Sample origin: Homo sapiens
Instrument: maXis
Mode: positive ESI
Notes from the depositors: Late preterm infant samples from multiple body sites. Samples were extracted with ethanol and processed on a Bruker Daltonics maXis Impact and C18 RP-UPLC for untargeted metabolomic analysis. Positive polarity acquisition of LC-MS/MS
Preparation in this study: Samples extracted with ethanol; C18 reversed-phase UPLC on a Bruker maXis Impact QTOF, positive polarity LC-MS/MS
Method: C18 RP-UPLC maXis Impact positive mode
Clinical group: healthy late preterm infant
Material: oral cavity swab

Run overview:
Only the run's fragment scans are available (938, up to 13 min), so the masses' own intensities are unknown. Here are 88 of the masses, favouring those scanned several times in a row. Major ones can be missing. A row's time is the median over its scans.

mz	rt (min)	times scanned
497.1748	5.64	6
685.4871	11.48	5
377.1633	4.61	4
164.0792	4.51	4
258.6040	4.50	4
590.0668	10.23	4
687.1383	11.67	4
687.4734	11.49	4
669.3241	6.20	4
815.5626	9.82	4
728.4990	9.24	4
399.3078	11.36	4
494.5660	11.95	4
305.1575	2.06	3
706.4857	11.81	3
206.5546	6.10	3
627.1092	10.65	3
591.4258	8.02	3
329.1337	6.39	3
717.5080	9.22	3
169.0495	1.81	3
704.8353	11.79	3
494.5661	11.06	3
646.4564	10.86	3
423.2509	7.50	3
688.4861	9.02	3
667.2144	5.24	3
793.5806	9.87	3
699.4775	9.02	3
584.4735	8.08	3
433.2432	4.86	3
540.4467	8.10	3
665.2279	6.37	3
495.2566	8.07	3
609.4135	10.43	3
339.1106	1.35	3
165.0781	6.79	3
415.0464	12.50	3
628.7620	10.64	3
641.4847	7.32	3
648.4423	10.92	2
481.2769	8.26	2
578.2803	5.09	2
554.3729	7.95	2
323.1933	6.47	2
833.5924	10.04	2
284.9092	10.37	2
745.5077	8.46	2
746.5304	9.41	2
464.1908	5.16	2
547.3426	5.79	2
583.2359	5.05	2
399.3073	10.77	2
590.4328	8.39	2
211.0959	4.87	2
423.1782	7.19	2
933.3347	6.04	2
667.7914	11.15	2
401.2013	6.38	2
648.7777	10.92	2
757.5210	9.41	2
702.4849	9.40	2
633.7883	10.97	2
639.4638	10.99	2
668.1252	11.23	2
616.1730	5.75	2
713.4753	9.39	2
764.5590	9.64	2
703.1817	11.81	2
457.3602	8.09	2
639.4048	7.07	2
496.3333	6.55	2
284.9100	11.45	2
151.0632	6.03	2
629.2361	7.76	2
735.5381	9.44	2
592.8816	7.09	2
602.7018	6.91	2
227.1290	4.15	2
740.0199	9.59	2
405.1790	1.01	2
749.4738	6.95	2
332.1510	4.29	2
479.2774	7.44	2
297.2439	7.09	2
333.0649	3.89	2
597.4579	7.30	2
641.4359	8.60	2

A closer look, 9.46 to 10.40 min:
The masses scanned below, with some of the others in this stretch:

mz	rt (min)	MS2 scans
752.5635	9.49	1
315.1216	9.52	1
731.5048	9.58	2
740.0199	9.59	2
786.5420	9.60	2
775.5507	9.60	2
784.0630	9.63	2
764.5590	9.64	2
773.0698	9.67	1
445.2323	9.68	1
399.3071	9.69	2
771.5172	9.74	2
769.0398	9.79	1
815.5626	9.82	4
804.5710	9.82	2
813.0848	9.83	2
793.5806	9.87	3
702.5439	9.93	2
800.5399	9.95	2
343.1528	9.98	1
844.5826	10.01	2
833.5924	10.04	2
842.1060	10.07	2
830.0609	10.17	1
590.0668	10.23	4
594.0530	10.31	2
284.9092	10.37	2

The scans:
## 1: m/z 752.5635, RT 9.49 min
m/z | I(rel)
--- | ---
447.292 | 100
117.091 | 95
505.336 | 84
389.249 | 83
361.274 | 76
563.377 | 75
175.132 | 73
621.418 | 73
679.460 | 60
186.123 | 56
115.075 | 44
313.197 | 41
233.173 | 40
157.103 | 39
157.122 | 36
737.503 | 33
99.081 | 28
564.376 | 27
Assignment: Best ion formula, uncertain: C43H79NO7P+. This scan alone may not settle the call. (p = 0.52).
Peaks: 564.376 C32H55NO5P+; 447.292 C23H44O6P+; 361.274 C23H37O3+; 313.197 C24H25+; 233.173 C12H25O4+; 175.132 C9H19O3+; 157.122 C9H17O2+; 157.103 C12H13+; 117.091 C6H13O2+; 115.075 C6H11O2+; 99.081 C6H11O+

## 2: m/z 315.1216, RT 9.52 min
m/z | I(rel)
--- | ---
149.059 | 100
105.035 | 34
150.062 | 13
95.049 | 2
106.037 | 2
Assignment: Likely Diethylene glycol dibenzoate, O=C(OCCOCCOC(=O)c1ccccc1)c1ccccc1 (C18H18O5, [M+H]+). This scan alone may not settle the call. (p = 0.81).
Peaks: 149.059 C9H9O2+ (*CCOC(=O)c1ccccc1); 105.035 C7H5O+ benzoyl
Structure candidates for C18H18O5 [M+H]+, most likely first: Diethylene glycol dibenzoate, O=C(OCCOCCOC(=O)c1ccccc1)c1ccccc1: 81%; none of these: 19%

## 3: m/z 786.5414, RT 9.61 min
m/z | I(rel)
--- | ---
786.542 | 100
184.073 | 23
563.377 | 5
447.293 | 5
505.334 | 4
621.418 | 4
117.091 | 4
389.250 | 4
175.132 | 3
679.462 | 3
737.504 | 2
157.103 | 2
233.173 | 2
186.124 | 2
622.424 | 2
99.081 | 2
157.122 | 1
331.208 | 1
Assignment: Best ion formula, uncertain: C44H78NNaO7P+. Another ion of the same compound would help confirm this. (p = 0.79).
Peaks: 786.542 precursor; 233.173 C12H25O4+; 186.124 C11H17NNa+; 175.132 C9H19O3+; 157.122 C9H17O2+; 157.103 C12H13+; 117.091 C6H13O2+; 99.081 C6H11O+

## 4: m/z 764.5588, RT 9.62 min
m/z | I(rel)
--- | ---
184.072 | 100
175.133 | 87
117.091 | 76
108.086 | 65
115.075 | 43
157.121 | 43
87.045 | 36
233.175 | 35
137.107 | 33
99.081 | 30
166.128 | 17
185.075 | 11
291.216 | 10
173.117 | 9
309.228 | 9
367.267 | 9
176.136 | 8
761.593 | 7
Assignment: Lipid: PC O-36:6 (C44H78NO7P, [M+H]+). Only the total of carbons and double bonds is known.
Peaks: 233.175 C12H25O4+; 184.072 C5H15NO4P+; 175.133 C9H19O3+; 173.117 C9H17O3+; 157.121 C9H17O2+; 117.091 C6H13O2+; 115.075 C6H11O2+; 99.081 C6H11O+; 87.045 C4H7O2+

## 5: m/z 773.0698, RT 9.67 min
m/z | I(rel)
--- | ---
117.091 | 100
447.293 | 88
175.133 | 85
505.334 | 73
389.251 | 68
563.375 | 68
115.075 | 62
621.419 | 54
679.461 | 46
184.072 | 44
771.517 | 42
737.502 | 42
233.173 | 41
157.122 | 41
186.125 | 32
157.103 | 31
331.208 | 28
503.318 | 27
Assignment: No formula scored well. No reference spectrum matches.

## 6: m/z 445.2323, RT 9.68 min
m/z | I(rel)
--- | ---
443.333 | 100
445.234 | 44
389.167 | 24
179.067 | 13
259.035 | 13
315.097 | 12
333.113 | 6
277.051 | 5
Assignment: Best ion formula, uncertain: C20H39NaO7P+.

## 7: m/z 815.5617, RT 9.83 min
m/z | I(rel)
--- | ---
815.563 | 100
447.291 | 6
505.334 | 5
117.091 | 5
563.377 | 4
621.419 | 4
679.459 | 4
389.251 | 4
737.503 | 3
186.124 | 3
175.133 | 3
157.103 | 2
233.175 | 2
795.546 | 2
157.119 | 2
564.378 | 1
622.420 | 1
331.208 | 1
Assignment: Best ion formula, uncertain: C46H81NaO8P+. Another ion of the same compound would help confirm this. (p = 0.73).
Peaks: 815.563 precursor; 233.175 C12H25O4+; 175.133 C9H19O3+; 157.103 C12H13+; 117.091 C6H13O2+

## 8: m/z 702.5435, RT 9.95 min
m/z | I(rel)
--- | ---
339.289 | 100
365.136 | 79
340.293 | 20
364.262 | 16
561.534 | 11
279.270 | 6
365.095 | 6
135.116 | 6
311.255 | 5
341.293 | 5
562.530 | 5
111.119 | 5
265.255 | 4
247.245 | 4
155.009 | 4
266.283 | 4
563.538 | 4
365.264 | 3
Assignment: Best ion formula, uncertain: C39H77NO7P+. This scan alone may not settle the call. (p = 0.83).
Peaks: 562.530 C33H73NO3P+; 561.534 C34H74O3P+; 339.289 C21H39O3+; 279.270 C19H35O+; 265.255 C18H33O+; 247.245 C18H31+; 135.116 C10H15+; 111.119 C8H15+

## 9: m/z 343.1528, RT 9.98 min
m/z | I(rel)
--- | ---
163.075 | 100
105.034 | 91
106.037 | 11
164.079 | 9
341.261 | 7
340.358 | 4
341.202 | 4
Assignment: Tentatively Di(propylene glycol) dibenzoate, CC(COCC(C)OC(=O)c1ccccc1)OC(=O)c1ccccc1 (C20H22O5, [M+H]+). (p = 0.61). Likely class: Benzene and substituted derivatives.
Peaks: 163.075 C10H11O2+; 105.034 C7H5O+
Structure candidates for C20H22O5 [M+H]+, most likely first: Di(propylene glycol) dibenzoate, CC(COCC(C)OC(=O)c1ccccc1)OC(=O)c1ccccc1: 61%; 2-(2-benzoyloxypropoxy)propyl benzoate, CC(COC(=O)c1ccccc1)OCC(C)OC(=O)c1ccccc1: 11%; 3-(3-benzoyloxypropoxy)propyl benzoate, O=C(OCCCOCCCOC(=O)c1ccccc1)c1ccccc1: 10%; 2-(1-benzoyloxypropan-2-yloxy)propyl benzoate, CC(COC(=O)c1ccccc1)OC(C)COC(=O)c1ccccc1: 9%; none of these: 9%

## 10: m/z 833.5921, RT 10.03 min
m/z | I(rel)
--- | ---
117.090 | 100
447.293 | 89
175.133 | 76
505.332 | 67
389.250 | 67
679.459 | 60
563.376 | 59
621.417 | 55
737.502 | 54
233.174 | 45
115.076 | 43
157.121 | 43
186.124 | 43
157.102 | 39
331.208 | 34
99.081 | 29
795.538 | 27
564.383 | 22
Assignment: No formula scored well. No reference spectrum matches.

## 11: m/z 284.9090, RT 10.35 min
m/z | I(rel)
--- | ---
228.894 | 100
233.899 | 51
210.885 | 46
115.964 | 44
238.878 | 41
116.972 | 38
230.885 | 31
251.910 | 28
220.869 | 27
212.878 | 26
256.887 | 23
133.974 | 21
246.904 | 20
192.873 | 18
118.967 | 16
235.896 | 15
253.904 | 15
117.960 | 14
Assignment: Likely inorganic or metal-containing ion. (p = 0.80)

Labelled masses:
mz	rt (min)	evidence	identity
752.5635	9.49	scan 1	tentatively C43H79NO7P+
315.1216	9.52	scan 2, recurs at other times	likely Diethylene glycol dibenzoate, C18H18O5 [M+H]+, usually a lab contaminant (perhaps background, or a peak's tail)
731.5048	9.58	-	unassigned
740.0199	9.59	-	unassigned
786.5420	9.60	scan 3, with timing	probably [M+Na]+ of the molecule that gives 764.5590 (PC O-36:6)
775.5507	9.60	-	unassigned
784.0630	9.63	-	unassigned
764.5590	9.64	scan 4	PC O-36:6, C44H78NO7P [M+H]+
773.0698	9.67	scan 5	unassigned
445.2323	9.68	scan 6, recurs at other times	tentatively C20H39NaO7P+ (perhaps background, or a peak's tail)
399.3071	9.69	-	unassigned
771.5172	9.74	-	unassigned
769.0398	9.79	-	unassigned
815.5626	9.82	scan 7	tentatively C46H81NaO8P+
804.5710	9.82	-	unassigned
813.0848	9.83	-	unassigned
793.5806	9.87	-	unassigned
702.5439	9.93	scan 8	tentatively C39H77NO7P+
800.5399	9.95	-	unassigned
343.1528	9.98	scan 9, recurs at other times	tentatively Di(propylene glycol) dibenzoate, C20H22O5 [M+H]+, usually a lab contaminant (perhaps background, or a peak's tail)
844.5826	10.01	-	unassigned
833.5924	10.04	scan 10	unassigned
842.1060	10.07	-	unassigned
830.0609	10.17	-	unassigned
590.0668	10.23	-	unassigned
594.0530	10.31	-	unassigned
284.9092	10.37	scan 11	probably an inorganic or metal-containing ion

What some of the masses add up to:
- At 9.64 min, 2 masses probably come from one molecule, PC O-36:6 (C44H78NO7P): 764.5590 [M+H]+ and 786.5420 [M+Na]+.